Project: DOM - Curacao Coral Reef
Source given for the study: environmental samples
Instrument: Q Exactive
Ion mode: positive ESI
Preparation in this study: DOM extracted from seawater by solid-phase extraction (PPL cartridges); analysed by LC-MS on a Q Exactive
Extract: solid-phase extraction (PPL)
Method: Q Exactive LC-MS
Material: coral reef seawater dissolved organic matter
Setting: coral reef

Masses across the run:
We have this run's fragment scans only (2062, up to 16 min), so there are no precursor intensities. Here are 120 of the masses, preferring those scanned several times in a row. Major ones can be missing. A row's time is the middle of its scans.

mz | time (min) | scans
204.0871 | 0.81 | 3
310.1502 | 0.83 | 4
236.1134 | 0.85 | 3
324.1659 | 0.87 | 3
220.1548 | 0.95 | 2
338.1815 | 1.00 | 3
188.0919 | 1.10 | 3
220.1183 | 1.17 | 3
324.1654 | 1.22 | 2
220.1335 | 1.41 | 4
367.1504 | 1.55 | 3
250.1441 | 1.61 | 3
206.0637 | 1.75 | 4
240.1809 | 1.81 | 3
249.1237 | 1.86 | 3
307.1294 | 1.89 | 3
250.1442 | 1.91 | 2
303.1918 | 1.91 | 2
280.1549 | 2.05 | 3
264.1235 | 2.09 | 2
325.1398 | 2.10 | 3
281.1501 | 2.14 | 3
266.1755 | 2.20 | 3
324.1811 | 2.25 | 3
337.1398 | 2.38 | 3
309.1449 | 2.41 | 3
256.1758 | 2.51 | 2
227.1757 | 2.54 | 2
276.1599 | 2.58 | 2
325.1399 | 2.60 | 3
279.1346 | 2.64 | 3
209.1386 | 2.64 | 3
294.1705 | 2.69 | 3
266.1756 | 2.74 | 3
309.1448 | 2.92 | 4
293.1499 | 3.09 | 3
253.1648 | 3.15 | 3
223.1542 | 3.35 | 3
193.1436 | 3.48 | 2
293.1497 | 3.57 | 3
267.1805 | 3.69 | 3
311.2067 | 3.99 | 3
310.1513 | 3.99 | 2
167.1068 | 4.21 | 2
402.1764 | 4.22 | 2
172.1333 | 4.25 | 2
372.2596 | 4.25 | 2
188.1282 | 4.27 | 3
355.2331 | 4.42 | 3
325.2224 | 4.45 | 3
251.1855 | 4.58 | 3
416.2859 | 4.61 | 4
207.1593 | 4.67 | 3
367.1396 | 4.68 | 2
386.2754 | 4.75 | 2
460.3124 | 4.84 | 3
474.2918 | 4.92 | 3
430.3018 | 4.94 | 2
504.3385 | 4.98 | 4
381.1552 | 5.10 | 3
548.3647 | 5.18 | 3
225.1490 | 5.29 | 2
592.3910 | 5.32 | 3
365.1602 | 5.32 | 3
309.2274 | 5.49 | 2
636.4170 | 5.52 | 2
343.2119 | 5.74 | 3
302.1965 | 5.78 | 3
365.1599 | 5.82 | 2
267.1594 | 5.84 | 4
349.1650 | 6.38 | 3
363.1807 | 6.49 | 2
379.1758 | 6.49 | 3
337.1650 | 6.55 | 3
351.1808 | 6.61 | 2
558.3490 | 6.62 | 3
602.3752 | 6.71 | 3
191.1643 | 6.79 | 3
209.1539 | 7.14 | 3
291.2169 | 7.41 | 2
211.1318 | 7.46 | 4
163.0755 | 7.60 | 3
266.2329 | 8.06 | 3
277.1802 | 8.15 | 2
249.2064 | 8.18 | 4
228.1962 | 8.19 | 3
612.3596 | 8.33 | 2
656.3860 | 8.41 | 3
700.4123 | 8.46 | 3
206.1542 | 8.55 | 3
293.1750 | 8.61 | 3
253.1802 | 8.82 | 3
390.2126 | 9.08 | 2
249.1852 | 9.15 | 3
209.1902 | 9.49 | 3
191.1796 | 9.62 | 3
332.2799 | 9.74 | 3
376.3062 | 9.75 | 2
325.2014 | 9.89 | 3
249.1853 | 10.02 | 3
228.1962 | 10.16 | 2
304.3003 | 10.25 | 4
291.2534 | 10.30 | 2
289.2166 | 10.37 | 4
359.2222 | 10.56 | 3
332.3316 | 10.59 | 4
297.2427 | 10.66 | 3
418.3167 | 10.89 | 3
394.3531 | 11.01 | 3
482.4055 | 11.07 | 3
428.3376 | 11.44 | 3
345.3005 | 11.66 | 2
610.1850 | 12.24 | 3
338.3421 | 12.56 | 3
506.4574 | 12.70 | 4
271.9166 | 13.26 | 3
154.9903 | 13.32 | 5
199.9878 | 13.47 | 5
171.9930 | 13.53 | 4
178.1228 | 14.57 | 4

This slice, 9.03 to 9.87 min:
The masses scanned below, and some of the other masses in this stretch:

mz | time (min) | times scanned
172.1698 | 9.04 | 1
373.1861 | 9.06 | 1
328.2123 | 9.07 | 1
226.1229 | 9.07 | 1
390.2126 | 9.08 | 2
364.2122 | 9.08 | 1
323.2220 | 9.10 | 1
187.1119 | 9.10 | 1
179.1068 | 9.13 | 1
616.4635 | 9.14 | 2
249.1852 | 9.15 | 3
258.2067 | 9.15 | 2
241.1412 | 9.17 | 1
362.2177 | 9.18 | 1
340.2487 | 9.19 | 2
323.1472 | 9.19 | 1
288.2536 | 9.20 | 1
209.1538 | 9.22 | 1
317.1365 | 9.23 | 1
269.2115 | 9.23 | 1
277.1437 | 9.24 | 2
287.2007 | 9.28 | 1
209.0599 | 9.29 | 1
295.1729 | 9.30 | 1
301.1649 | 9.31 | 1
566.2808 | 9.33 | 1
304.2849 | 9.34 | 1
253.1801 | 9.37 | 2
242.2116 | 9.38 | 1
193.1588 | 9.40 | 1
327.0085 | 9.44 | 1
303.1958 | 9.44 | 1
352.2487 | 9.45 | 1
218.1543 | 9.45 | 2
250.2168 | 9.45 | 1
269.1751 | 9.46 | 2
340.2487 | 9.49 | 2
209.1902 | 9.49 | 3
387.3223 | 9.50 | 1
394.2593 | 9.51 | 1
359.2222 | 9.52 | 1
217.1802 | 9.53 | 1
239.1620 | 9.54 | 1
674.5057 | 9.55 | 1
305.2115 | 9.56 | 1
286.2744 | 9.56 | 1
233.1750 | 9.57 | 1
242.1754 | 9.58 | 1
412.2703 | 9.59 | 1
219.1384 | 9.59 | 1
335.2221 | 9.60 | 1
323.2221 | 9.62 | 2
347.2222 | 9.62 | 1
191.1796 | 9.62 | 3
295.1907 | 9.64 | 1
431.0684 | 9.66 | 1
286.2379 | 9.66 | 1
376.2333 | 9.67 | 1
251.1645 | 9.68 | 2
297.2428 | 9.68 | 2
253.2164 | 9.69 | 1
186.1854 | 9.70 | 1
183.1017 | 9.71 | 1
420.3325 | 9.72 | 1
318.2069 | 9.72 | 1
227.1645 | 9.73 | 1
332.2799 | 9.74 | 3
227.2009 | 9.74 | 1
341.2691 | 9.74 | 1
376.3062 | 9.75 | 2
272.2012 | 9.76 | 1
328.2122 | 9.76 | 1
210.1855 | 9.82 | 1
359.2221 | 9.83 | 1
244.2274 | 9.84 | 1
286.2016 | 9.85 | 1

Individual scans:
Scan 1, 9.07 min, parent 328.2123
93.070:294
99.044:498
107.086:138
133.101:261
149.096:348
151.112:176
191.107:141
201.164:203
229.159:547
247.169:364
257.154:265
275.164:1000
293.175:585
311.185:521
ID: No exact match. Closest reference: Isolactarorufin, CC1(C)CC2C(C1)C(C)(O)C13CC1(COC3=O)C2O ([M+NH4]+ 284.1856), shifted by +44.0262 (+C2H4O). That gives C17H26O5 ([M+NH4]+). The scaffold is a hypothesis.
Peak formulas, by exact mass: m/z 93.070 C7H9+; m/z 99.044 C5H7O2+; m/z 107.086 C8H11+; m/z 133.101 C10H13+; m/z 149.096 C10H13O+; m/z 151.112 C10H15O+; m/z 229.159 C16H21O+; m/z 247.169 C16H23O2+; m/z 257.154 C17H21O2+; m/z 275.164 C17H23O3+ (loss of 2 H2O + NH3); m/z 293.175 C17H25O4+ (loss of H2O + NH3); m/z 311.185 C17H27O5+ (loss of NH3)

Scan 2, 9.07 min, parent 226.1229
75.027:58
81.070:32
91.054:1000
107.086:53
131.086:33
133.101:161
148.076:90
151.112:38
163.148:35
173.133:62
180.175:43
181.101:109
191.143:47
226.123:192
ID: Ion formula C15H16NO+; adduct and structure open. Confidence 1.00.
Peak formulas, by exact mass: m/z 91.054 C7H7+; m/z 107.086 C8H11+; m/z 133.101 C10H13+ (loss of C5H3NO); m/z 148.076 C9H10NO+ (loss of C6H6); m/z 181.101 C14H13+ (loss of CH3NO); m/z 226.123 C15H16NO+ precursor

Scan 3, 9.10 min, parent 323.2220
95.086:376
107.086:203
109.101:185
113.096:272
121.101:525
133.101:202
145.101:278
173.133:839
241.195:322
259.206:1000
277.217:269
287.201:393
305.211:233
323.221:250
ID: Likely formula C19H30O4 ([M+H]+, ion C19H31O4+). Confidence 0.79.
Peak formulas, by exact mass: m/z 95.086 C7H11+; m/z 107.086 C8H11+; m/z 109.101 C8H13+; m/z 113.096 C7H13O+; m/z 121.101 C9H13+; m/z 133.101 C10H13+; m/z 145.101 C11H13+; m/z 173.133 C13H17+; m/z 241.195 C18H25+; m/z 259.206 C18H27O+ (loss of CH2O2 + H2O); m/z 277.217 C18H29O2+ (loss of CH2O2); m/z 287.201 C19H27O2+ (loss of 2 H2O); m/z 305.211 C19H29O3+ (loss of H2O); m/z 323.221 C19H31O4+ precursor

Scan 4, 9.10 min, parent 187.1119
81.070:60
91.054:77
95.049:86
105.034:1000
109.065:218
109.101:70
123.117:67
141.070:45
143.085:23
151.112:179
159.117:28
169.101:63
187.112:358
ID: Ion formula C13H15O+; adduct and structure open. Confidence 1.00.
Peak formulas, by exact mass: m/z 81.070 C6H9+; m/z 91.054 C7H7+ (loss of C6H8O); m/z 95.049 C6H7O+ (loss of C7H8); m/z 105.034 C7H5O+ (loss of C6H10); m/z 109.065 C7H9O+ (loss of C6H6); m/z 141.070 C11H9+ (loss of C2H6O); m/z 169.101 C13H13+ (loss of H2O); m/z 187.112 C13H15O+ precursor

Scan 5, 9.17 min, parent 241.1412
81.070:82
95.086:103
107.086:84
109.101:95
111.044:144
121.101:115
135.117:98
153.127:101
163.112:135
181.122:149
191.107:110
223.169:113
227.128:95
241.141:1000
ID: Likely formula C11H22O4 ([M+Na]+, ion C11H22NaO4+). This ion alone may not settle the call. Confidence 0.75.
Peak formulas, by exact mass: m/z 81.070 C6H9+; m/z 95.086 C7H11+; m/z 107.086 C8H11+; m/z 109.101 C8H13+; m/z 111.044 C6H7O2+; m/z 121.101 C9H13+; m/z 135.117 C10H15+; m/z 153.127 C10H17O+; m/z 163.112 C11H15O+; m/z 181.122 C11H17O2+; m/z 241.141 C11H22NaO4+ precursor

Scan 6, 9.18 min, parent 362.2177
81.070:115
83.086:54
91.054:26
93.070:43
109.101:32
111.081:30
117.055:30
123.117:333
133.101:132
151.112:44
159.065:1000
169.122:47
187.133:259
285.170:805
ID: Tentative composition C17H32NO7+.
Peak formulas, by exact mass: m/z 81.070 C6H9+; m/z 83.086 C6H11+; m/z 93.070 C7H9+; m/z 123.117 C9H15+; m/z 133.101 C10H13+; m/z 151.112 C10H15O+; m/z 159.065 C7H11O4+; m/z 169.122 C10H17O2+; m/z 187.133 C10H19O3+; m/z 285.170 C15H25O5+ (loss of C2H7NO2)

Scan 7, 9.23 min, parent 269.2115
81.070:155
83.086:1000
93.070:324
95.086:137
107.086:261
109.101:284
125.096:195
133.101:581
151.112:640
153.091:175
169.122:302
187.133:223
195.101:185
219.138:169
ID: Ion formula C16H29O3+; adduct and structure open. Confidence 0.99.
Peak formulas, by exact mass: m/z 81.070 C6H9+; m/z 83.086 C6H11+; m/z 93.070 C7H9+; m/z 95.086 C7H11+; m/z 107.086 C8H11+; m/z 109.101 C8H13+; m/z 125.096 C8H13O+; m/z 133.101 C10H13+; m/z 151.112 C10H15O+; m/z 153.091 C9H13O2+; m/z 169.122 C10H17O2+; m/z 187.133 C10H19O3+ (loss of C6H10)

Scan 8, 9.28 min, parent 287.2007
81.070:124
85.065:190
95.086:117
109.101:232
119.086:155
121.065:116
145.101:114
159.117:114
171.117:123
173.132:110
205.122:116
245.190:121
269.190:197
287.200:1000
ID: Ion formula C19H27O2+; adduct and structure open. Confidence 1.00.
Peak formulas, by exact mass: m/z 81.070 C6H9+; m/z 85.065 C5H9O+; m/z 95.086 C7H11+; m/z 109.101 C8H13+; m/z 119.086 C9H11+; m/z 121.065 C8H9O+; m/z 145.101 C11H13+; m/z 159.117 C12H15+; m/z 171.117 C13H15+; m/z 173.132 C13H17+; m/z 205.122 C13H17O2+ (loss of C6H10); m/z 245.190 C17H25O+ (loss of C2H2O); m/z 269.190 C19H25O+ (loss of H2O); m/z 287.200 C19H27O2+ precursor

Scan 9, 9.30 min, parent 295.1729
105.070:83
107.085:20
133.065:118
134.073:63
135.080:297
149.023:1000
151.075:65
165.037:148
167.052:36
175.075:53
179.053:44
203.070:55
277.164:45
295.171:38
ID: Tentative composition C17H27O2S+. A better scan would help confirm this. Much of the strong signal is not assigned to this ion.

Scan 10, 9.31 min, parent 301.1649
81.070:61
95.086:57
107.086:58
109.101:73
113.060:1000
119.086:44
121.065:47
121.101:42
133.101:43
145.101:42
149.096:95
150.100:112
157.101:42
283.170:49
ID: Ion formula C15H25O6+; adduct and structure open. This ion alone may not settle the call. Confidence 0.92.
Peak formulas, by exact mass: m/z 81.070 C6H9+; m/z 95.086 C7H11+; m/z 107.086 C8H11+; m/z 109.101 C8H13+; m/z 113.060 C6H9O2+; m/z 119.086 C9H11+; m/z 121.065 C8H9O+; m/z 121.101 C9H13+; m/z 133.101 C10H13+; m/z 145.101 C11H13+; m/z 149.096 C10H13O+; m/z 157.101 C12H13+

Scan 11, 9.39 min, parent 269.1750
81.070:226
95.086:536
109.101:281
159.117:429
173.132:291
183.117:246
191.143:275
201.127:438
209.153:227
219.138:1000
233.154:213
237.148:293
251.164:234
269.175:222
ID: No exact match. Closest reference: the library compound, CC(C(=O)O)=C1CCC2(C)CCC(=O)C(C)C2C1=O ([M+H]+ 265.1434), shifted by +4.0313 (+H4). That gives C15H24O4 ([M+H]+). The formula is firmer than the structure.
Peak formulas, by exact mass: m/z 81.070 C6H9+; m/z 95.086 C7H11+; m/z 109.101 C8H13+; m/z 159.117 C12H15+; m/z 173.132 C13H17+; m/z 183.117 C14H15+; m/z 191.143 C13H19O+ (loss of C2H6O3); m/z 201.127 C14H17O+; m/z 209.153 C13H21O2+ (loss of C2H4O2); m/z 219.138 C14H19O2+; m/z 233.154 C15H21O2+ (loss of 2 H2O); m/z 237.148 C14H21O3+ (loss of CH4O); m/z 251.164 C15H23O3+ (loss of H2O); m/z 269.175 C15H25O4+ precursor

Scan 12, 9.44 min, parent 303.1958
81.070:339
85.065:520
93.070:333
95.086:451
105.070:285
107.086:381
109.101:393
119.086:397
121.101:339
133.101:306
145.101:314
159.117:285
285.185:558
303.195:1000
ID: Ion formula C19H27O3+; adduct and structure open. Confidence 0.99.
Peak formulas, by exact mass: m/z 81.070 C6H9+; m/z 85.065 C5H9O+; m/z 93.070 C7H9+; m/z 95.086 C7H11+; m/z 105.070 C8H9+; m/z 107.086 C8H11+; m/z 109.101 C8H13+; m/z 119.086 C9H11+; m/z 121.101 C9H13+; m/z 133.101 C10H13+; m/z 145.101 C11H13+; m/z 159.117 C12H15+; m/z 285.185 C19H25O2+ (loss of H2O); m/z 303.195 C19H27O3+ precursor

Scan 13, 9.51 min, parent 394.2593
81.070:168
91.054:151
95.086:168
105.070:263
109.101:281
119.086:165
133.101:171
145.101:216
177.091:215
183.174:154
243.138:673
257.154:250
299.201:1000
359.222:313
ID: Likely formula C22H32O5 ([M+NH4]+, ion C22H36NO5+). Confidence 0.98.
Peak formulas, by exact mass: m/z 81.070 C6H9+; m/z 91.054 C7H7+; m/z 95.086 C7H11+; m/z 105.070 C8H9+; m/z 109.101 C8H13+; m/z 119.086 C9H11+; m/z 133.101 C10H13+; m/z 145.101 C11H13+; m/z 177.091 C11H13O2+; m/z 183.174 C12H23O+; m/z 299.201 C20H27O2+; m/z 359.222 C22H31O4+ (loss of H2O + NH3)

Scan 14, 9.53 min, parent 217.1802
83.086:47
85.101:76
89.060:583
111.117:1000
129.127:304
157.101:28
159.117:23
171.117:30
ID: Likely formula C12H24O3 ([M+H]+, ion C12H25O3+). Confidence 0.97.
Peak formulas, by exact mass: m/z 83.086 C6H11+; m/z 85.101 C6H13+; m/z 111.117 C8H15+; m/z 129.127 C8H17O+ (loss of C4H8O2)

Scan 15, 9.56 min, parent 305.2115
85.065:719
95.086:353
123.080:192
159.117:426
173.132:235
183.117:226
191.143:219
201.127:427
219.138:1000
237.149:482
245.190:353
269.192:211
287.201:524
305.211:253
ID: Ion formula C19H29O3+; adduct and structure open. Confidence 0.99.
Peak formulas, by exact mass: m/z 85.065 C5H9O+; m/z 95.086 C7H11+; m/z 123.080 C8H11O+; m/z 159.117 C12H15+; m/z 173.132 C13H17+; m/z 191.143 C13H19O+; m/z 201.127 C14H17O+; m/z 219.138 C14H19O2+ (loss of C5H10O); m/z 237.149 C14H21O3+ (loss of C5H8); m/z 245.190 C17H25O+ (loss of C2H4O2); m/z 287.201 C19H27O2+ (loss of H2O); m/z 305.211 C19H29O3+ precursor

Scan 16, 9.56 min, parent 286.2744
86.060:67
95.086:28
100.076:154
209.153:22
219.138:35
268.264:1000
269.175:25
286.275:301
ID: Likely formula C17H35NO2 ([M+H]+, ion C17H36NO2+). Confidence 0.87.
Peak formulas, by exact mass: m/z 86.060 C4H8NO+; m/z 100.076 C5H10NO+; m/z 268.264 C17H34NO+ (loss of H2O); m/z 286.275 C17H36NO2+ precursor

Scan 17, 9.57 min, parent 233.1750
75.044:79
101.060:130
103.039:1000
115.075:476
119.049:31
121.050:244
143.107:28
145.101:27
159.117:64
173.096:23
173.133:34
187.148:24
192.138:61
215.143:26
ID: Likely formula C12H24O4 ([M+H]+, ion C12H25O4+). Confidence 0.97.
Peak formulas, by exact mass: m/z 75.044 C3H7O2+; m/z 101.060 C5H9O2+; m/z 103.039 C4H7O3+; m/z 115.075 C6H11O2+; m/z 121.050 C4H9O4+

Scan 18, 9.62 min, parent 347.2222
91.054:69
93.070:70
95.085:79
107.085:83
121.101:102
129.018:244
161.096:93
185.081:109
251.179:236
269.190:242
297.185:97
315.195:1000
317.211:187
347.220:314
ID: Likely formula C21H30O4 ([M+H]+, ion C21H31O4+). Confidence 0.94.
Peak formulas, by exact mass: m/z 91.054 C7H7+; m/z 93.070 C7H9+; m/z 95.085 C7H11+; m/z 107.085 C8H11+; m/z 121.101 C9H13+; m/z 129.018 C5H5O4+; m/z 161.096 C11H13O+; m/z 185.081 C9H13O4+; m/z 251.179 C19H23+; m/z 269.190 C19H25O+ (loss of C2H6O3); m/z 297.185 C20H25O2+; m/z 315.195 C20H27O3+ (loss of CH4O); m/z 317.211 C20H29O3+ (loss of CH2O); m/z 347.220 C21H31O4+ precursor

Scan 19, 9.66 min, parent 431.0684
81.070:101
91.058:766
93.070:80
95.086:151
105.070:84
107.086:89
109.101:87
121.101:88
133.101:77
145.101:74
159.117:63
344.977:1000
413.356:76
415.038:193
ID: Fragments with one fitting formula: 159.117 C12H15+, 145.101 C11H13+, 133.101 C10H13+, 121.101 C9H13+, 109.101 C8H13+, 107.086 C8H11+, 105.070 C8H9+, 95.086 C7H11+, 93.070 C7H9+, 81.070 C6H9+. No confident formula. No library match.

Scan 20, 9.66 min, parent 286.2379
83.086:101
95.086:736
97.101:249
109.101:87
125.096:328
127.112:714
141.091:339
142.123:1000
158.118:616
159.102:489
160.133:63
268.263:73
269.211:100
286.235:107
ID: Ion formula C16H32NO3+; adduct and structure open. Confidence 0.97.
Peak formulas, by exact mass: m/z 83.086 C6H11+; m/z 95.086 C7H11+; m/z 97.101 C7H13+; m/z 109.101 C8H13+; m/z 125.096 C8H13O+; m/z 127.112 C8H15O+; m/z 141.091 C8H13O2+; m/z 158.118 C8H16NO2+; m/z 159.102 C8H15O3+; m/z 160.133 C8H18NO2+; m/z 269.211 C16H29O3+ (loss of NH3); m/z 286.235 C16H32NO3+ precursor

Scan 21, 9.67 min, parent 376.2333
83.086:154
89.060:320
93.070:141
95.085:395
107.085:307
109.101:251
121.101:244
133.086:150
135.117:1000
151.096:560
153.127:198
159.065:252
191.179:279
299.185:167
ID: Tentative composition C18H34NO7+. Confidence 0.84.
Peak formulas, by exact mass: m/z 83.086 C6H11+; m/z 89.060 C4H9O2+; m/z 93.070 C7H9+; m/z 95.085 C7H11+; m/z 107.085 C8H11+; m/z 109.101 C8H13+; m/z 121.101 C9H13+; m/z 133.086 C6H13O3+; m/z 135.117 C10H15+; m/z 151.096 C6H15O4+; m/z 153.127 C10H17O+; m/z 159.065 C7H11O4+; m/z 191.179 C14H23+; m/z 299.185 C16H27O5+ (loss of C2H7NO2)

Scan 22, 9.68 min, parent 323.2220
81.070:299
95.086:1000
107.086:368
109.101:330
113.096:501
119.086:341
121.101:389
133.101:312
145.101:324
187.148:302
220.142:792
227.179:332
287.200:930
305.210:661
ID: Ion formula C19H31O4+; adduct and structure open. Confidence 1.00.
Peak formulas, by exact mass: m/z 81.070 C6H9+; m/z 95.086 C7H11+; m/z 107.086 C8H11+; m/z 109.101 C8H13+; m/z 113.096 C7H13O+; m/z 119.086 C9H11+; m/z 121.101 C9H13+; m/z 133.101 C10H13+; m/z 145.101 C11H13+; m/z 187.148 C14H19+; m/z 227.179 C17H23+; m/z 287.200 C19H27O2+ (loss of 2 H2O); m/z 305.210 C19H29O3+ (loss of H2O)

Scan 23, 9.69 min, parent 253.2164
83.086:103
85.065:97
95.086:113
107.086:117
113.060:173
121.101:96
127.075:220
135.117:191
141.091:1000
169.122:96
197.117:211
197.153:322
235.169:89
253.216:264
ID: Ion formula C16H29O2+; adduct and structure open. Confidence 0.98.
Peak formulas, by exact mass: m/z 83.086 C6H11+; m/z 85.065 C5H9O+; m/z 95.086 C7H11+; m/z 107.086 C8H11+; m/z 113.060 C6H9O2+; m/z 121.101 C9H13+; m/z 127.075 C7H11O2+; m/z 135.117 C10H15+; m/z 141.091 C8H13O2+; m/z 169.122 C10H17O2+ (loss of C6H12); m/z 197.153 C12H21O2+ (loss of C4H8); m/z 253.216 C16H29O2+ precursor

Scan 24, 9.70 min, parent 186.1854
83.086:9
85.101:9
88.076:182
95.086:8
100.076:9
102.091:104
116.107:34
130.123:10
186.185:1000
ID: Ion formula C11H24NO+; adduct and structure open. Confidence 1.00.
Peak formulas, by exact mass: m/z 83.086 C6H11+; m/z 85.101 C6H13+; m/z 88.076 C4H10NO+ (loss of C7H14); m/z 95.086 C7H11+; m/z 100.076 C5H10NO+ (loss of C6H14); m/z 102.091 C5H12NO+ (loss of C6H12); m/z 116.107 C6H14NO+ (loss of C5H10); m/z 130.123 C7H16NO+ (loss of C4H8); m/z 186.185 C11H24NO+ precursor

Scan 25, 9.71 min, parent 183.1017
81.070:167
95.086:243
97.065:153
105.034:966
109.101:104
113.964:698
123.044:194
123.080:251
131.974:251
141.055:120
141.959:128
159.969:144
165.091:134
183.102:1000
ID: Likely formula C10H14O3 ([M+H]+, ion C10H15O3+). Confidence 0.83.
Peak formulas, by exact mass: m/z 81.070 C6H9+; m/z 95.086 C7H11+ (loss of C3H4O3); m/z 97.065 C6H9O+ (loss of C4H6O2); m/z 105.034 C7H5O+; m/z 109.101 C8H13+ (loss of C2H2O3); m/z 123.044 C7H7O2+ (loss of C3H8O); m/z 123.080 C8H11O+ (loss of C2H4O2); m/z 141.055 C7H9O3+ (loss of C3H6); m/z 165.091 C10H13O2+ (loss of H2O); m/z 183.102 C10H15O3+ precursor

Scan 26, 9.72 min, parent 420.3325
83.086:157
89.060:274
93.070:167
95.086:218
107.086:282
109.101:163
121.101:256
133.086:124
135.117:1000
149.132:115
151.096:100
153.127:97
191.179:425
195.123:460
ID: Likely formula C22H42O6 ([M+NH4]+, ion C22H46NO6+). Confidence 0.90.
Peak formulas, by exact mass: m/z 83.086 C6H11+; m/z 93.070 C7H9+; m/z 95.086 C7H11+; m/z 107.086 C8H11+; m/z 109.101 C8H13+; m/z 121.101 C9H13+; m/z 135.117 C10H15+; m/z 149.132 C11H17+; m/z 151.096 C6H15O4+; m/z 153.127 C10H17O+; m/z 191.179 C14H23+; m/z 195.123 C8H19O5+

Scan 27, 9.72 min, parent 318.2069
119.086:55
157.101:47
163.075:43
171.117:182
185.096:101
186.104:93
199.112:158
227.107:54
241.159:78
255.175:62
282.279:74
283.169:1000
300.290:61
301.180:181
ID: Likely formula C19H24O3 ([M+NH4]+, ion C19H28NO3+). Confidence 0.99.
Peak formulas, by exact mass: m/z 119.086 C9H11+; m/z 157.101 C12H13+; m/z 163.075 C10H11O2+; m/z 171.117 C13H15+; m/z 185.096 C13H13O+; m/z 199.112 C14H15O+; m/z 241.159 C17H21O+ (loss of C2H7NO2); m/z 255.175 C18H23O+ (loss of CH5NO2); m/z 283.169 C19H23O2+ (loss of H2O + NH3); m/z 301.180 C19H25O3+ (loss of NH3)

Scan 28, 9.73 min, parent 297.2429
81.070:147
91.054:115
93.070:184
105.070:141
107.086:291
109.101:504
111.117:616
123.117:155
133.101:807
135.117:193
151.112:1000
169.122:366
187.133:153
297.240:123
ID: Ion formula C18H33O3+; adduct and structure open. Confidence 0.97.
Peak formulas, by exact mass: m/z 81.070 C6H9+; m/z 91.054 C7H7+; m/z 93.070 C7H9+; m/z 105.070 C8H9+; m/z 107.086 C8H11+; m/z 109.101 C8H13+; m/z 111.117 C8H15+; m/z 123.117 C9H15+; m/z 133.101 C10H13+; m/z 135.117 C10H15+; m/z 151.112 C10H15O+; m/z 169.122 C10H17O2+; m/z 187.133 C10H19O3+; m/z 297.240 C18H33O3+ precursor

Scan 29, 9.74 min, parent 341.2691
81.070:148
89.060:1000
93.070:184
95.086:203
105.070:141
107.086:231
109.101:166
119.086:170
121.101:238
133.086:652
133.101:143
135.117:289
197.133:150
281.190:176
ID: Tentatively 3-[(Z)-tetradec-9-enoyl]oxyhexanoic acid, CCCCC=CCCCCCCCC(=O)OC(CCC)CC(=O)O or a related isomer (C20H36O4, [M+H]+). Confidence 0.51.
Chance of each structure for C20H36O4 [M+H]+: 3-[(Z)-tetradec-9-enoyl]oxyhexanoic acid, CCCCC=CCCCCCCCC(=O)OC(CCC)CC(=O)O: 19%; something else: 81%
Peak formulas, by exact mass: m/z 81.070 C6H9+; m/z 93.070 C7H9+; m/z 95.086 C7H11+; m/z 105.070 C8H9+; m/z 107.086 C8H11+; m/z 109.101 C8H13+; m/z 119.086 C9H11+; m/z 121.101 C9H13+; m/z 133.101 C10H13+; m/z 135.117 C10H15+

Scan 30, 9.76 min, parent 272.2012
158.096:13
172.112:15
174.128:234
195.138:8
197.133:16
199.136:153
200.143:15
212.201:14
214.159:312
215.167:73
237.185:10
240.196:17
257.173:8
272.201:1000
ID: Tentative composition C18H26NO+. Confidence 0.84.
Peak formulas, by exact mass: m/z 158.096 C11H12N+; m/z 172.112 C12H14N+; m/z 174.128 C12H16N+ (loss of C6H10O); m/z 197.133 C15H17+ (loss of C3H9NO); m/z 199.136 C14H17N+•; m/z 200.143 C14H18N+ (loss of C4H8O); m/z 214.159 C15H20N+ (loss of C3H6O); m/z 215.167 C15H21N+•; m/z 272.201 C18H26NO+ precursor

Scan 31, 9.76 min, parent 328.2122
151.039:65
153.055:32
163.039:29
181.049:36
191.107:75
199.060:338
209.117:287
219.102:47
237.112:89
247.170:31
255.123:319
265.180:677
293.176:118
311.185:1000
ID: Likely formula C17H26O5 ([M+NH4]+, ion C17H30NO5+). Confidence 0.95.
Peak formulas, by exact mass: m/z 151.039 C8H7O3+; m/z 199.060 C9H11O5+; m/z 209.117 C12H17O3+; m/z 255.123 C13H19O5+ (loss of C4H11N); m/z 265.180 C16H25O3+ (loss of CH5NO2); m/z 293.176 C17H25O4+ (loss of H2O + NH3); m/z 311.185 C17H27O5+ (loss of NH3)

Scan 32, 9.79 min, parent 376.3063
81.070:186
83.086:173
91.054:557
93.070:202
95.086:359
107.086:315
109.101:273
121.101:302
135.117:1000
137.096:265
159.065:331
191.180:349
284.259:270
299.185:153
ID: Ion formula C20H42NO5+; adduct and structure open. Confidence 0.93.
Peak formulas, by exact mass: m/z 81.070 C6H9+; m/z 83.086 C6H11+; m/z 91.054 C7H7+; m/z 93.070 C7H9+; m/z 95.086 C7H11+; m/z 107.086 C8H11+; m/z 109.101 C8H13+; m/z 121.101 C9H13+; m/z 135.117 C10H15+; m/z 137.096 C9H13O+; m/z 159.065 C7H11O4+; m/z 191.180 C14H23+; m/z 284.259 C17H34NO2+ (loss of C3H8O3)

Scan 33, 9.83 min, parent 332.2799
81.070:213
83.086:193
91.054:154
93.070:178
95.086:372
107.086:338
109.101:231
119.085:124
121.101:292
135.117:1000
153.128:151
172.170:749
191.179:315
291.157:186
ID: Ion formula C18H38NO4+; adduct and structure open. Confidence 0.98.
Peak formulas, by exact mass: m/z 81.070 C6H9+; m/z 83.086 C6H11+; m/z 91.054 C7H7+; m/z 93.070 C7H9+; m/z 95.086 C7H11+; m/z 107.086 C8H11+; m/z 109.101 C8H13+; m/z 119.085 C9H11+; m/z 121.101 C9H13+; m/z 135.117 C10H15+; m/z 153.128 C10H17O+; m/z 172.170 C10H22NO+

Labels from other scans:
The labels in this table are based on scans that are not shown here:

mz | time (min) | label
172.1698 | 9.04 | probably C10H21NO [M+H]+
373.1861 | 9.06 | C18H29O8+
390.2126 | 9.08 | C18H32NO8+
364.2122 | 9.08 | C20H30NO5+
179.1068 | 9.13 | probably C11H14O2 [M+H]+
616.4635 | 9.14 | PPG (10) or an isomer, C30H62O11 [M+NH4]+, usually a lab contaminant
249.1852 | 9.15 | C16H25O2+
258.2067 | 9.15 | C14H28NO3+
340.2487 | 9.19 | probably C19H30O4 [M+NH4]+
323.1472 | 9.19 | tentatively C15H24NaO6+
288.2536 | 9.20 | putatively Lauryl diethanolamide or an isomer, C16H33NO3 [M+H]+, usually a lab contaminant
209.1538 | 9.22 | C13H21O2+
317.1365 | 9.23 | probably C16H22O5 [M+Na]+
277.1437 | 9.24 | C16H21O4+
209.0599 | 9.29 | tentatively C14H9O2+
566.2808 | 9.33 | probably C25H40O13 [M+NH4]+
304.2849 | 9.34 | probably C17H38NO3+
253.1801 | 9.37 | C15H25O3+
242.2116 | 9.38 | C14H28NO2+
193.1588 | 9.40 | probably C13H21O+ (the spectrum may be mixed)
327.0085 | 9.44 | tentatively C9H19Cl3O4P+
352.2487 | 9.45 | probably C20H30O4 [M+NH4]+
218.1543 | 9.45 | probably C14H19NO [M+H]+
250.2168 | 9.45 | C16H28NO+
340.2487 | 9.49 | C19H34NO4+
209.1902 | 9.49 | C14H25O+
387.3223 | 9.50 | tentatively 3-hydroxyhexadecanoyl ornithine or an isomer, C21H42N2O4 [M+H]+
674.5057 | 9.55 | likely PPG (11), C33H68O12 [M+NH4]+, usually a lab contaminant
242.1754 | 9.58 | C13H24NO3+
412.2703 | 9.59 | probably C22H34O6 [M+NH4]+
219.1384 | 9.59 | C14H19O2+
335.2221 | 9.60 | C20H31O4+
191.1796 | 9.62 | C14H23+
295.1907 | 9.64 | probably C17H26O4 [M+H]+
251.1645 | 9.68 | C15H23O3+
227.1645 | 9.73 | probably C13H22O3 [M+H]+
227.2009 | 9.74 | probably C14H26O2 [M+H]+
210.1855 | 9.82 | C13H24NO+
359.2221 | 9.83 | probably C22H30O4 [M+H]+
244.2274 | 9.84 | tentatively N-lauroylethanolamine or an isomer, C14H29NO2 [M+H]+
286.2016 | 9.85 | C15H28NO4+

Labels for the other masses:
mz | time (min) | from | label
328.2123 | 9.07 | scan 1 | probably C17H26O5 [M+NH4]+
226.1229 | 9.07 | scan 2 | C15H16NO+
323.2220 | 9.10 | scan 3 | probably C19H30O4 [M+H]+
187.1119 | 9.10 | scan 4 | C13H15O+
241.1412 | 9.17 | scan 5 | probably C11H22O4 [M+Na]+
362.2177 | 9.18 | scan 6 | tentatively C17H32NO7+
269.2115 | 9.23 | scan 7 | C16H29O3+
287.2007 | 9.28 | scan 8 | C19H27O2+
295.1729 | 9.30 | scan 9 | tentatively C17H27O2S+ (the spectrum may be mixed)
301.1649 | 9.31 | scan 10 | probably C15H25O6+
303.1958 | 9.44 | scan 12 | C19H27O3+
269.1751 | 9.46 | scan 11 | probably C15H24O4 [M+H]+
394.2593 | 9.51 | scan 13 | probably C22H32O5 [M+NH4]+
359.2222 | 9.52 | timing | probably [M+H-2H2O]+ of the molecule that gives 412.2703 (C22H34O6)
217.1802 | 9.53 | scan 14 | probably C12H24O3 [M+H]+
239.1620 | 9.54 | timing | probably [M+Na]+ of the molecule that gives 217.1802 (C12H24O3)
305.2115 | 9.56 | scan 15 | C19H29O3+
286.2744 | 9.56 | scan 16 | probably C17H35NO2 [M+H]+
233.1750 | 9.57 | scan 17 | probably C12H24O4 [M+H]+
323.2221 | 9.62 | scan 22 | C19H31O4+
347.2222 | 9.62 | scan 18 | probably C21H30O4 [M+H]+
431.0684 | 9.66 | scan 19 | not assigned
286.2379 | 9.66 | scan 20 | C16H32NO3+
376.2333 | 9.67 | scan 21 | tentatively C18H34NO7+
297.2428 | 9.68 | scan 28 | C18H33O3+
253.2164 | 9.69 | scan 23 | C16H29O2+
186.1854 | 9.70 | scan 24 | C11H24NO+
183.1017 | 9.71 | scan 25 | probably C10H14O3 [M+H]+
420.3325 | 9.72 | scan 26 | probably C22H42O6 [M+NH4]+
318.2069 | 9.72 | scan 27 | probably C19H24O3 [M+NH4]+
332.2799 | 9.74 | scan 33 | C18H38NO4+
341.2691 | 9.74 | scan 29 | tentatively 3-[(Z)-tetradec-9-enoyl]oxyhexanoic acid or an isomer, C20H36O4 [M+H]+
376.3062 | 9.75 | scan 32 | C20H42NO5+
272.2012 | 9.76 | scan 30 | tentatively C18H26NO+
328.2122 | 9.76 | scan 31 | probably C17H26O5 [M+NH4]+

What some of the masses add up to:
- At 9.53 min, 2 masses probably come from one molecule, C12H24O3: 217.1802 [M+H]+ and 239.1620 [M+Na]+.
- At 9.59 min, 2 masses probably come from one molecule, C22H34O6: 412.2703 [M+NH4]+ and 359.2222 [M+H-2H2O]+.